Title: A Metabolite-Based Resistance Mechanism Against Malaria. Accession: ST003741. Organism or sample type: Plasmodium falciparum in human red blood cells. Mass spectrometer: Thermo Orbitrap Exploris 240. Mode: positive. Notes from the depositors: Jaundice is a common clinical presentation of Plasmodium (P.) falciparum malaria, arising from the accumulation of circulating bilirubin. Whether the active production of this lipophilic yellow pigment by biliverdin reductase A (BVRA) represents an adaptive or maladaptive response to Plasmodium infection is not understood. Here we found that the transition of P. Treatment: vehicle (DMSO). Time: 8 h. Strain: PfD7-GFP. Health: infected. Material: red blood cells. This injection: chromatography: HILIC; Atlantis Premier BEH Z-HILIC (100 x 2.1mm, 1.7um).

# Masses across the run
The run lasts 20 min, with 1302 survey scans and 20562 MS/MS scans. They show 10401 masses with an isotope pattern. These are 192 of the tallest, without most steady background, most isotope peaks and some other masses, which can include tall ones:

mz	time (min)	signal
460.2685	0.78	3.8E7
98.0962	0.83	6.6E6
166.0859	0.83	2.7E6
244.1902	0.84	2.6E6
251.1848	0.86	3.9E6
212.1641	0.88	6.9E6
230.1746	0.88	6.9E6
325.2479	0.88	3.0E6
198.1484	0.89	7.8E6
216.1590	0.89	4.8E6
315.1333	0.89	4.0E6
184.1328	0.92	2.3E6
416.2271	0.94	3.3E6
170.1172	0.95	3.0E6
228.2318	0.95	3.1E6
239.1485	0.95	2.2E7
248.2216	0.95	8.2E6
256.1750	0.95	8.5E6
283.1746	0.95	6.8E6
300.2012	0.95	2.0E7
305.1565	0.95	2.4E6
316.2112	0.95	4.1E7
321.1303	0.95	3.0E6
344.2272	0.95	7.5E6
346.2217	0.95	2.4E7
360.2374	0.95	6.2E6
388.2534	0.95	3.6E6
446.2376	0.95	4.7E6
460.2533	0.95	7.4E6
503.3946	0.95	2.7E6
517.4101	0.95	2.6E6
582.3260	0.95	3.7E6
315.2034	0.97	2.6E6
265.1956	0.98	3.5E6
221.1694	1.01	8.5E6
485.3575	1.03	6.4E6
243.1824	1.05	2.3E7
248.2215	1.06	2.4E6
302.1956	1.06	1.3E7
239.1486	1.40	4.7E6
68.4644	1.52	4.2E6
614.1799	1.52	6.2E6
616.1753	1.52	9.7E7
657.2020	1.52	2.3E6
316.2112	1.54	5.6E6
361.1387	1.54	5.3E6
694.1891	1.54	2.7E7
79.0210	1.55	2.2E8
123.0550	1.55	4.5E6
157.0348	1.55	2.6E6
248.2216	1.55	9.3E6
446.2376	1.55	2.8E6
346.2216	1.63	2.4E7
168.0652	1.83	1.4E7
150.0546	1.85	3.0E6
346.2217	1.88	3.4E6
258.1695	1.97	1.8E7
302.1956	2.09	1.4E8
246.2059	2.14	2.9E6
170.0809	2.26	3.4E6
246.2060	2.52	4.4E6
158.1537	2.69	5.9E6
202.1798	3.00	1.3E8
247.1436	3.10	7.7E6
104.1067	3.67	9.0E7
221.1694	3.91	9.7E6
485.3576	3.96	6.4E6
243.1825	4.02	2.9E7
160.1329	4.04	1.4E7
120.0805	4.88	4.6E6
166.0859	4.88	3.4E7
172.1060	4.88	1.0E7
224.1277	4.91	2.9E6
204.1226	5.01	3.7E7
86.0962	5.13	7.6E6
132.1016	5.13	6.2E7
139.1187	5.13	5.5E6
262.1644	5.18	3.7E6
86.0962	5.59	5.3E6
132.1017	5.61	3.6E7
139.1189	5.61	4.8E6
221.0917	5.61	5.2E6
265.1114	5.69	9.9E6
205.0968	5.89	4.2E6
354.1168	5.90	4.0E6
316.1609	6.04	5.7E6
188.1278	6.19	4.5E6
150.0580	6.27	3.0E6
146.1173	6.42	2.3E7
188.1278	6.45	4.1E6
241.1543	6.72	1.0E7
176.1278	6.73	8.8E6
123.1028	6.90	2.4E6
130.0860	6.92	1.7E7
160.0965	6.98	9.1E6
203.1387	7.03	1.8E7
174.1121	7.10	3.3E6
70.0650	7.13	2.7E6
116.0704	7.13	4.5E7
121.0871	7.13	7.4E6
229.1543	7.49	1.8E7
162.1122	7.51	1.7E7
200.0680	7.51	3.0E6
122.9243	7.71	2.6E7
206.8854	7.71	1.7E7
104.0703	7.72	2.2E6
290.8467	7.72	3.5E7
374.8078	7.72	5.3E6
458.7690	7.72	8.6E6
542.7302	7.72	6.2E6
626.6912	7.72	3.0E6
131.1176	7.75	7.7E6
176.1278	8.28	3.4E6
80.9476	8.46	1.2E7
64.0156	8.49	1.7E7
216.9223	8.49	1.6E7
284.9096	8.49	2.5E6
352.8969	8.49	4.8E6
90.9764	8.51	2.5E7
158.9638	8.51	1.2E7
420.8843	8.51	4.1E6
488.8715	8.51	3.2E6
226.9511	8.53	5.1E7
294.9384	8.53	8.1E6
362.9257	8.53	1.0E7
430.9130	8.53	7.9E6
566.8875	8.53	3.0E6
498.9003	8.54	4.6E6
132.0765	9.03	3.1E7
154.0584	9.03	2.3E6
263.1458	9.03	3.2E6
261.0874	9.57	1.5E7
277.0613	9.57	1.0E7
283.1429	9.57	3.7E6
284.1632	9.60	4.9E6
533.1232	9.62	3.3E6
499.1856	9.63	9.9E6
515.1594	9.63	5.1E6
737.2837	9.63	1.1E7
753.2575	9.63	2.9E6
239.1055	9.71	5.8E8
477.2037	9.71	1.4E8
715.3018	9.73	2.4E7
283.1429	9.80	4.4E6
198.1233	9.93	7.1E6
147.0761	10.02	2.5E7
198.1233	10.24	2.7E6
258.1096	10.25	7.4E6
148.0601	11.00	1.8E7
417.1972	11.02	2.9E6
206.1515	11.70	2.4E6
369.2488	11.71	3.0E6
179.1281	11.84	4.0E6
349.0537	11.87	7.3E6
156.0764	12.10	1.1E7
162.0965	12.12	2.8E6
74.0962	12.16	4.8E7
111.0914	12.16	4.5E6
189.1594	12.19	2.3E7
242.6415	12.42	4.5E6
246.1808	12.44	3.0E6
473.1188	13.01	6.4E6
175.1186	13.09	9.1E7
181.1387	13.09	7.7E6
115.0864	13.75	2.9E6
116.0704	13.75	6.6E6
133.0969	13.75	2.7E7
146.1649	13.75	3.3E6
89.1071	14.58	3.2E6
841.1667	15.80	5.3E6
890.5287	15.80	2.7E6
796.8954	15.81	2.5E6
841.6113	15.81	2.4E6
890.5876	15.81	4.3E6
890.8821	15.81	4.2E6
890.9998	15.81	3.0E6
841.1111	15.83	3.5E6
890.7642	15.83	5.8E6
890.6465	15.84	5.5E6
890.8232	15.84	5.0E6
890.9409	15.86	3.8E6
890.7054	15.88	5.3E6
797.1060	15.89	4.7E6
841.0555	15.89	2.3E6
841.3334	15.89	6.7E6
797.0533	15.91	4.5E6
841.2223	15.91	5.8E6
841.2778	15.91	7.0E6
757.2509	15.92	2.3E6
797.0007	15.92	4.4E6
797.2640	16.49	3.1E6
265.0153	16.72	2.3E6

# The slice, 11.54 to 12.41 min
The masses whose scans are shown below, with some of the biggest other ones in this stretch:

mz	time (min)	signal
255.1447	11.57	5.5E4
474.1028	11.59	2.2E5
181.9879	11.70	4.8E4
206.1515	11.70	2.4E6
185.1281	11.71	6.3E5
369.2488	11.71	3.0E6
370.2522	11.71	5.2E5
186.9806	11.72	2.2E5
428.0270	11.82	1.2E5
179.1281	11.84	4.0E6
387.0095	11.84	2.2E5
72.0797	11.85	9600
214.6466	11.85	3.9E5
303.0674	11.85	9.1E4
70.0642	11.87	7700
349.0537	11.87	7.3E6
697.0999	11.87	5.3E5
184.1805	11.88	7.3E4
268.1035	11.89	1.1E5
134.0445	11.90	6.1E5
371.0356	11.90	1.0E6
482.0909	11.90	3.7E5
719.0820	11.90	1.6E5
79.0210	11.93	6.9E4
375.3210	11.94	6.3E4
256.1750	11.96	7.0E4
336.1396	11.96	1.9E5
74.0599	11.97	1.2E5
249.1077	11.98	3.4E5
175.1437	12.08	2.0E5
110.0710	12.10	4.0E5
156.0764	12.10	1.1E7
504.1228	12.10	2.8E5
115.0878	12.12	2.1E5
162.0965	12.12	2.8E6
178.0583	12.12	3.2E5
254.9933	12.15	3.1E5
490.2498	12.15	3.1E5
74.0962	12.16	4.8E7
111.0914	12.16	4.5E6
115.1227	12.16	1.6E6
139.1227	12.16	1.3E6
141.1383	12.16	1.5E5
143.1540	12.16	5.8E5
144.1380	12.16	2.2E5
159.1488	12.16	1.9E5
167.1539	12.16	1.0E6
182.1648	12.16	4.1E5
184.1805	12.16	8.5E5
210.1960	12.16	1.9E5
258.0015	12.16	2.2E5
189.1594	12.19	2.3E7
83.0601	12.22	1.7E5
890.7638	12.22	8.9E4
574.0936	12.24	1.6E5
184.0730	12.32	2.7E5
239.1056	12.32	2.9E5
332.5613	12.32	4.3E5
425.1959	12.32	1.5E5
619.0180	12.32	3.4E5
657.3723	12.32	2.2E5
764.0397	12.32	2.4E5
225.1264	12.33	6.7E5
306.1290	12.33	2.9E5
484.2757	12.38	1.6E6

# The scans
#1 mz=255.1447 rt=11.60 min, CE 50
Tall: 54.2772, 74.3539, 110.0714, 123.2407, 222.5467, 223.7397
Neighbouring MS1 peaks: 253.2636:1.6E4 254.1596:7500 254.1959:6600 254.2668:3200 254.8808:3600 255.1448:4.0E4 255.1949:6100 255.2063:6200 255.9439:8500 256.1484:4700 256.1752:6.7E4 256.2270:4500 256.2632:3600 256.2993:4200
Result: Ion formula probably C11H19N4O3+. A better scan would help confirm this. Much of the strong signal is not assigned to this ion.

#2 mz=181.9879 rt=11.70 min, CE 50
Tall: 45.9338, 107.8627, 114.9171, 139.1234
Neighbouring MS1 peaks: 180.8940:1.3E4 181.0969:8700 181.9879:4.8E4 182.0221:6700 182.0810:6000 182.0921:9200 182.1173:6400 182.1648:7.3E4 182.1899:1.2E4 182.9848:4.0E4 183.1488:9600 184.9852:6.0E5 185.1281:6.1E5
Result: Likely inorganic or metal-containing ion. Estimated probability 0.65. The spectrum may be mixed.

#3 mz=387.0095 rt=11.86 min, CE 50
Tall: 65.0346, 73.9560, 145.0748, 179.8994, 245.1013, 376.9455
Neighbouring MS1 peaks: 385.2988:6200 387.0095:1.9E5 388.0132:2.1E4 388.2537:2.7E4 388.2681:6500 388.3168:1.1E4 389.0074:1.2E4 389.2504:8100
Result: Ion formula C10H13KN4O8P+; adduct and structure open. This ion alone may not settle the call. Much of the strong signal is not assigned to this ion.

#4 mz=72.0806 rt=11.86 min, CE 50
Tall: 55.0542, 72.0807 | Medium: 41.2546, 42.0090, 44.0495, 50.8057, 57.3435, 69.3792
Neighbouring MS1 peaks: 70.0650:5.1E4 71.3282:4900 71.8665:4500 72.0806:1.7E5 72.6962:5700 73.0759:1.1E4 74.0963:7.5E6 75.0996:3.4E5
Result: Likely formula C4H9N ([M+H]+, ion C4H10N+). Estimated probability 0.86.
Chance of each structure for C4H9N [M+H]+:
- Pyrrolidine, C1CCNC1 (0.18)
- other (0.82)
Peak formulas, by exact mass:
- m/z 44.0495 C2H6N+ loss of C2H4
- m/z 55.0542 C4H7+ loss of NH3
- m/z 72.0807 C4H10N+ (precursor)

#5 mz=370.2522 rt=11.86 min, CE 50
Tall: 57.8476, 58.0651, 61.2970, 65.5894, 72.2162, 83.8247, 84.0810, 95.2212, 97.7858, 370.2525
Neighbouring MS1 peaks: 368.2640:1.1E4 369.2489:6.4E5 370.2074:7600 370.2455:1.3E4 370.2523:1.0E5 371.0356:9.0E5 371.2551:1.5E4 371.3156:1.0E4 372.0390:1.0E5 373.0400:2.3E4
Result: Ion formula probably C18H33N4O4+. The selected precursor is its M+1 isotope peak.

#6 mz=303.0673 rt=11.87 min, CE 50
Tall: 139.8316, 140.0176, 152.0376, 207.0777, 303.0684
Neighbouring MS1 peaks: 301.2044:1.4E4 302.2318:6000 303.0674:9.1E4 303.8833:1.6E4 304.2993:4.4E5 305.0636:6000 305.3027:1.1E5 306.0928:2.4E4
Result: Ion formula probably C8H19N2O6S2+.

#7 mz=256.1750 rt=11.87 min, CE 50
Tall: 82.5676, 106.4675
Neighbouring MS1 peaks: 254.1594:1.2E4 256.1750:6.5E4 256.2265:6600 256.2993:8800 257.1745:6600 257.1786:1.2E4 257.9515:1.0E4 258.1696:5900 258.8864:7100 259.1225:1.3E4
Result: Ion formula C10H26NO6+; adduct and structure open. This ion alone may not settle the call. Much of the strong signal is not assigned to this ion.

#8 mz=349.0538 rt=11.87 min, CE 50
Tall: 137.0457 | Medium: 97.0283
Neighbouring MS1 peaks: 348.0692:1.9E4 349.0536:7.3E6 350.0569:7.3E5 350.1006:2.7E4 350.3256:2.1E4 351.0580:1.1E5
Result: Elutes with scan 3, and together they fit one molecule, C10H13N4O8P, as [M+K]+ there and [M+H]+ here. [M+H]+ of C10H13N4O8P, probably Inosine-5'-monophosphate, O=c1nc[nH]c2c1ncn2C1OC(COP(=O)(O)O)C(O)C1O. Estimated probability 0.88. Likely class: Purine nucleotides.
Chance of each structure for C10H13N4O8P [M+H]+:
- Inosine-5'-monophosphate, O=c1nc[nH]c2c1ncn2C1OC(COP(=O)(O)O)C(O)C1O (0.88)
- other (0.12)
Peak formulas, by exact mass:
- m/z 97.0283 C5H5O2+
- m/z 137.0457 C5H5N4O+ (piece *n1cnc2c(=O)nc[nH]c21)

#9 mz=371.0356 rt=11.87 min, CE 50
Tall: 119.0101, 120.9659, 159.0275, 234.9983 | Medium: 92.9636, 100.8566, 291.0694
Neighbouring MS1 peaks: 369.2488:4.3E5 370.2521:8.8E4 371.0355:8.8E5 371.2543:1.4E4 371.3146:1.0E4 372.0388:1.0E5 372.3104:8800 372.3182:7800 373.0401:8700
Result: Elutes with scan 8, and the two masses fit one molecule, C10H13N4O8P, as [M+H]+ there and [M+Na]+ here. [M+Na]+ of C10H13N4O8P, probably Inosine-5'-monophosphate, O=c1nc[nH]c2c1ncn2C1OC(COP(=O)(O)O)C(O)C1O.

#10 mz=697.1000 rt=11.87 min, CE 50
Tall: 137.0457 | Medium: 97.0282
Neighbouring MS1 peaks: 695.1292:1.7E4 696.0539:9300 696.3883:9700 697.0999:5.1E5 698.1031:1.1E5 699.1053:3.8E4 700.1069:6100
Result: Elutes with scan 8, and the two masses fit one molecule, C10H13N4O8P, as [M+H]+ there and [2M+H]+ here. That would make the ion C20H27N8O16P2+.
Peak formulas, by exact mass:
- m/z 97.0282 C5H5O2+
- m/z 137.0457 C5H5N4O+

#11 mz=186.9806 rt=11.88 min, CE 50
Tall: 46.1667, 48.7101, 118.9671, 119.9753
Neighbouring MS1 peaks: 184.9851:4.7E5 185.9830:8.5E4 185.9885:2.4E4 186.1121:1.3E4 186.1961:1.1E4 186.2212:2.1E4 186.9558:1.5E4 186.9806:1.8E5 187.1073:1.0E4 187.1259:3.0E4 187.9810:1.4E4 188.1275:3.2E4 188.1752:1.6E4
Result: Likely inorganic or metal-containing ion. A better scan would help confirm this. Estimated probability 0.78.

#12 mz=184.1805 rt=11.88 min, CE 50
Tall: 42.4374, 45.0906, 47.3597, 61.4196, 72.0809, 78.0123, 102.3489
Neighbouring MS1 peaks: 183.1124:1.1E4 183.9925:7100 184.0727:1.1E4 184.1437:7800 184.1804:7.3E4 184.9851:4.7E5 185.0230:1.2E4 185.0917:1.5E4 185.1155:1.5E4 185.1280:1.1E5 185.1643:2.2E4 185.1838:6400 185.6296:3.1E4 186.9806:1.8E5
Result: Ion formula C10H22N3+; adduct and structure open. A better scan would help confirm this. Much of the strong signal is not assigned to this ion.

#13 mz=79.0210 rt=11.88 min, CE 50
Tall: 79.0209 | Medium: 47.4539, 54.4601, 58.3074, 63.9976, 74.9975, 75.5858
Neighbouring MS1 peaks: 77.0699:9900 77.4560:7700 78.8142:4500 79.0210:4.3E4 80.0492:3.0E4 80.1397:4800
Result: Ion formula C2H7OS+; adduct and structure open. A better scan would help confirm this.

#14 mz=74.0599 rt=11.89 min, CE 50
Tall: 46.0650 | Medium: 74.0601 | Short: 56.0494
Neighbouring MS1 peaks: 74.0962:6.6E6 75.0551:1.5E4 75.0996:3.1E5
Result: Tentatively Dimethylformamide, CN(C)C=O (C3H7NO, [M+H]+). Estimated probability 0.53. The spectrum may be mixed.
Chance of each structure for C3H7NO [M+H]+:
- Dimethylformamide, CN(C)C=O (0.53)
- N-Methylacetamide, CNC(C)=O (0.13)
- Aminoacetone, CC(=O)CN (0.04)
- Propanamide, CCC(N)=O (0.03)
- other (0.27)
Peak formulas, by exact mass:
- m/z 46.0650 C2H8N+ loss of CO
- m/z 56.0494 C3H6N+ loss of H2O
- m/z 74.0601 C3H8NO+ (precursor)

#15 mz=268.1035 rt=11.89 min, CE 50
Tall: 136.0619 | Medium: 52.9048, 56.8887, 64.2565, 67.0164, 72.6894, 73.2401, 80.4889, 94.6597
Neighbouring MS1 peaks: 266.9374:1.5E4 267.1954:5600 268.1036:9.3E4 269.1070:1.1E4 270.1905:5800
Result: Ion formula C10H14N5O4+; adduct and structure open. Estimated probability 0.99.
Chance of each structure for C10H13N5O4 [M+H]+:
- 2-(hydroxymethyl)-5-(2-imino-1H-purin-9-yl)oxolane-3,4-diol, N=c1nc2c(c[nH]1)ncn2C1OC(CO)C(O)C1O (0.16)
- 2-(6-aminopurin-9-yl)oxane-3,4,5-triol, Nc1ncnc2c1ncn2C1OCC(O)C(O)C1O (0.05)
- Adenosine, Nc1ncnc2c1ncn2C1OC(CO)C(O)C1O (0.05)
- other (0.74)
Peak formulas, by exact mass:
- m/z 136.0619 C5H6N5+ loss of C5H8O4

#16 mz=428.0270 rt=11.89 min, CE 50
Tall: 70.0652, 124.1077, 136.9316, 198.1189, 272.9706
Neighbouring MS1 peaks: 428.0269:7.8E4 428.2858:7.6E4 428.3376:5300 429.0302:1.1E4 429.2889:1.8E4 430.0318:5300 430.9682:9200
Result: Likely inorganic or metal-containing ion. A better scan would help confirm this. Estimated probability 0.78. The spectrum may be mixed.

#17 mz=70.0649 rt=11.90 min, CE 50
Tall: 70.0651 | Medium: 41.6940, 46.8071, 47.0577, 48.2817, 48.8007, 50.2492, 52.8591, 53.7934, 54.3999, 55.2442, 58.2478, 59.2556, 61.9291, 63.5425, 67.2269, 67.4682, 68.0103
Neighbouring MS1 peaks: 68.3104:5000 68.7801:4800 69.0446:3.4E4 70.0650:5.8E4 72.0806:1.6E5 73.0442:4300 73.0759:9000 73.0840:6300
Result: Ion formula probably C4H8N+. May be an in-source fragment. Much of the strong signal is not assigned to this ion.

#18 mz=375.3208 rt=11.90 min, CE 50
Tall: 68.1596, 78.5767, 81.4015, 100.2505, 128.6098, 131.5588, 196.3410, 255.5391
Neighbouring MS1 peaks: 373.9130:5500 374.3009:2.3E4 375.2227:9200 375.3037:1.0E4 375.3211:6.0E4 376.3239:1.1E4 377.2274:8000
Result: Ion formula probably C20H43N2O4+. A better scan would help confirm this. Much of the strong signal is not assigned to this ion.

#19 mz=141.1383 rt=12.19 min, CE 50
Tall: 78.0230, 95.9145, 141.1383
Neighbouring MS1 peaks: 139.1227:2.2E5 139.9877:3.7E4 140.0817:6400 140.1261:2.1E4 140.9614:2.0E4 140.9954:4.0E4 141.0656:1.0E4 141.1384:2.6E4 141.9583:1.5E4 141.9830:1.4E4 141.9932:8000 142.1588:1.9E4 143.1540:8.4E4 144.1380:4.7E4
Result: Ion formula C8H17N2+; adduct and structure open. This ion alone may not settle the call. The spectrum may be mixed.

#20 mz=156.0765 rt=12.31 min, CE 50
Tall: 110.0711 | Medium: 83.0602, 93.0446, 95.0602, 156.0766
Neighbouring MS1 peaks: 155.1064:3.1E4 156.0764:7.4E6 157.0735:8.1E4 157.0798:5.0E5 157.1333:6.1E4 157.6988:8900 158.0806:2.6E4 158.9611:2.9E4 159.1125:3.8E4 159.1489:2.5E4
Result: Putatively histidine (C6H9N3O2, [M+H]+): NC(Cc1cnc[nH]1)C(=O)O. Belongs to Organic acids and derivatives > Carboxylic acids and derivatives.
Peak formulas, by exact mass:
- m/z 83.0602 C4H7N2+ (piece *Cc1cnc[nH]1)
- m/z 93.0446 C5H5N2+ loss of CH5NO2
- m/z 95.0602 C5H7N2+ loss of CH3NO2
- m/z 110.0711 C5H8N3+ histidine immonium
- m/z 156.0766 C6H10N3O2+ (precursor)

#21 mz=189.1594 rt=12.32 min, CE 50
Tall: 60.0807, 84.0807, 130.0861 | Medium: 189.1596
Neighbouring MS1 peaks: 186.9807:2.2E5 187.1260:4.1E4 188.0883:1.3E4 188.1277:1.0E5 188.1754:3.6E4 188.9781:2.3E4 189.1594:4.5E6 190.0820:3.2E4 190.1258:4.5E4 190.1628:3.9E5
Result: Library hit: Nepsilon,nepsilon,nepsilon-trimethyllysine; C9H20N2O2; [M+H]+; C[N+](C)(C)CCCCC(N)C(=O)[O-]. Class: Carboxylic acids and derivatives.
Peak formulas, by exact mass:
- m/z 60.0807 C3H10N+ protonated trimethylamine
- m/z 84.0807 C5H10N+ loss of C4H11NO2
- m/z 130.0861 C6H12NO2+ loss of C3H9N
- m/z 189.1596 C9H21N2O2+ (precursor)

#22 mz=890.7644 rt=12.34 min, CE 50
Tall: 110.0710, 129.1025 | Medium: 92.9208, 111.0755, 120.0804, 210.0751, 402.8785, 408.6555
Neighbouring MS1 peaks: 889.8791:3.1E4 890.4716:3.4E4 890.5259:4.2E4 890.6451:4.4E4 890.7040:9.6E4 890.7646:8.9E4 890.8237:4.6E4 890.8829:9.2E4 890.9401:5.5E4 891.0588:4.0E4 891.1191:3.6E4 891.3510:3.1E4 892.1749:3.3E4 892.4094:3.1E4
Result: Low-mass fragments fit 129.1025 C6H13N2O+, 120.0804 C8H10N+, 110.0710 C5H8N3+. No confident formula. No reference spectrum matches. The spectrum may be mixed.

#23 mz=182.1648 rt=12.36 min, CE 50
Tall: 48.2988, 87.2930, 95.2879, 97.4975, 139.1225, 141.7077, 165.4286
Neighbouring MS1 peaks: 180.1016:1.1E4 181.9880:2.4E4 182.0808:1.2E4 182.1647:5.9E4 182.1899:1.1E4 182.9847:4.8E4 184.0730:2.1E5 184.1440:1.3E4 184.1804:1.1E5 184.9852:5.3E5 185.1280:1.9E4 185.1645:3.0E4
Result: Ion formula C10H20N3+; adduct and structure open. A better scan would help confirm this. Much of the strong signal is not assigned to this ion.

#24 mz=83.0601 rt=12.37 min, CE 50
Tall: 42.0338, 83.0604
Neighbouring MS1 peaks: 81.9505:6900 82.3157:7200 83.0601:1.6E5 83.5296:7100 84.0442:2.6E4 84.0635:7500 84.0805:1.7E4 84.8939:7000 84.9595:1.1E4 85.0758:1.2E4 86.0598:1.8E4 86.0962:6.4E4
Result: Ion formula C4H7N2+; adduct and structure open. A better scan would help confirm this. Estimated probability 0.98.
Peak formulas, by exact mass:
- m/z 42.0338 C2H4N+ loss of C2H3N
- m/z 83.0604 C4H7N2+ (precursor)

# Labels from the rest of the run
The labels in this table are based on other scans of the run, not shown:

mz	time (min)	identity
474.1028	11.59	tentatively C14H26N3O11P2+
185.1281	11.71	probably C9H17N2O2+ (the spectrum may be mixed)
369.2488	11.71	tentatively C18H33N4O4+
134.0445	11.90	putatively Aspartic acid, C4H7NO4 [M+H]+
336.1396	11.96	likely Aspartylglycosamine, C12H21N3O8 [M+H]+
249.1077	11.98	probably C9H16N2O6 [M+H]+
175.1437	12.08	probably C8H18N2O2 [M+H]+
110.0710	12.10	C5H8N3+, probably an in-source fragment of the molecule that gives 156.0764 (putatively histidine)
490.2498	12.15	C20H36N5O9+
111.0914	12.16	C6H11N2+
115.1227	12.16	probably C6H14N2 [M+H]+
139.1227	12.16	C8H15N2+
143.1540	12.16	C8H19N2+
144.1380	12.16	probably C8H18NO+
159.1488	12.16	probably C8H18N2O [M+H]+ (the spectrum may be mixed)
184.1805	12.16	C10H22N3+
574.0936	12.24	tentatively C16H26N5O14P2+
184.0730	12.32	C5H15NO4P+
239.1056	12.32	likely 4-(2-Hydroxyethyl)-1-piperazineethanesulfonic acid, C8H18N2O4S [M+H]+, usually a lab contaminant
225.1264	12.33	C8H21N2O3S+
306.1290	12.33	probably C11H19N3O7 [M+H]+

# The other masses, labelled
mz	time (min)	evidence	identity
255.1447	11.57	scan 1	tentatively C11H19N4O3+ (the spectrum may be mixed)
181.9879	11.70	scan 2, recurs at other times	probably an inorganic or metal-containing ion (perhaps background, or a peak's tail)
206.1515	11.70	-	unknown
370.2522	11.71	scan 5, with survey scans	probably an isotope peak of 369.2488
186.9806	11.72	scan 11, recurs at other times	probably an inorganic or metal-containing ion (perhaps background, or a peak's tail)
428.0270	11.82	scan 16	probably an inorganic or metal-containing ion
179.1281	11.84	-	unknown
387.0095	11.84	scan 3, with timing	probably [M+K]+ of the molecule that gives 349.0537 (likely Inosine-5'-monophosphate)
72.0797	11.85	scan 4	probably C4H9N [M+H]+
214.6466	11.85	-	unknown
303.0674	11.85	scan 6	tentatively C8H19N2O6S2+
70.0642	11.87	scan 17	tentatively C4H8N+ (the spectrum may be mixed)
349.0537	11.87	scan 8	likely Inosine-5'-monophosphate, C10H13N4O8P [M+H]+
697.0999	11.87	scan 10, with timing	probably [2M+H]+ of the molecule that gives 349.0537 (likely Inosine-5'-monophosphate)
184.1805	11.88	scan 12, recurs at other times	probably C10H22N3+ (the spectrum may be mixed) (perhaps background, or a peak's tail)
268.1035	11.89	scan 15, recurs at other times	C10H14N5O4+ (perhaps background, or a peak's tail)
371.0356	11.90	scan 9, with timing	probably [M+Na]+ of the molecule that gives 349.0537 (likely Inosine-5'-monophosphate)
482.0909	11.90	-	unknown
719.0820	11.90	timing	probably [2M+Na]+ of the molecule that gives 349.0537 (likely Inosine-5'-monophosphate)
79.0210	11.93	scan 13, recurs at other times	probably C2H7OS+ (perhaps background, or a peak's tail)
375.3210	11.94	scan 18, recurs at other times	tentatively C20H43N2O4+ (the spectrum may be mixed) (perhaps background, or a peak's tail)
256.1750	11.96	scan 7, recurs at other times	probably C10H26NO6+ (the spectrum may be mixed) (perhaps background, or a peak's tail)
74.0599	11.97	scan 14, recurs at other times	tentatively Dimethylformamide, C3H7NO [M+H]+ (the spectrum may be mixed), usually a lab contaminant (perhaps background, or a peak's tail)
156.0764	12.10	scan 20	putatively histidine, C6H9N3O2 [M+H]+
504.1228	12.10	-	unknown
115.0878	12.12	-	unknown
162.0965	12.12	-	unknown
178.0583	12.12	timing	probably [M+Na]+ of the molecule that gives 156.0764 (putatively histidine)
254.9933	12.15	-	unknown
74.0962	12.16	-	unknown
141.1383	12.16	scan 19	probably C8H17N2+ (the spectrum may be mixed)
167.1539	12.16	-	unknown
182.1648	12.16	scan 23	probably C10H20N3+ (the spectrum may be mixed)
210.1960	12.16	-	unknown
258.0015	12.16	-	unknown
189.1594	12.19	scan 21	putatively Nepsilon,nepsilon,nepsilon-trimethyllysine, C9H20N2O2 [M+H]+
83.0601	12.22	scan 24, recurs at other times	probably C4H7N2+ (perhaps background, or a peak's tail)
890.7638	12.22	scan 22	unknown
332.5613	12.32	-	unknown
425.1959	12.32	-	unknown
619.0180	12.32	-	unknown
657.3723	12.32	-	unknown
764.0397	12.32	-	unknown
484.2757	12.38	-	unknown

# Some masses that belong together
- At 11.87 min, 5 masses probably come from one molecule, likely Inosine-5'-monophosphate (C10H13N4O8P): 349.0537 [M+H]+, 371.0356 [M+Na]+, 387.0095 [M+K]+, 697.0999 [2M+H]+ and 719.0820 [2M+Na]+.
- At 12.10 min, 3 masses probably come from one molecule, putatively histidine (C6H9N3O2): 156.0764 [M+H]+, 178.0583 [M+Na]+ and 110.0710 fragment.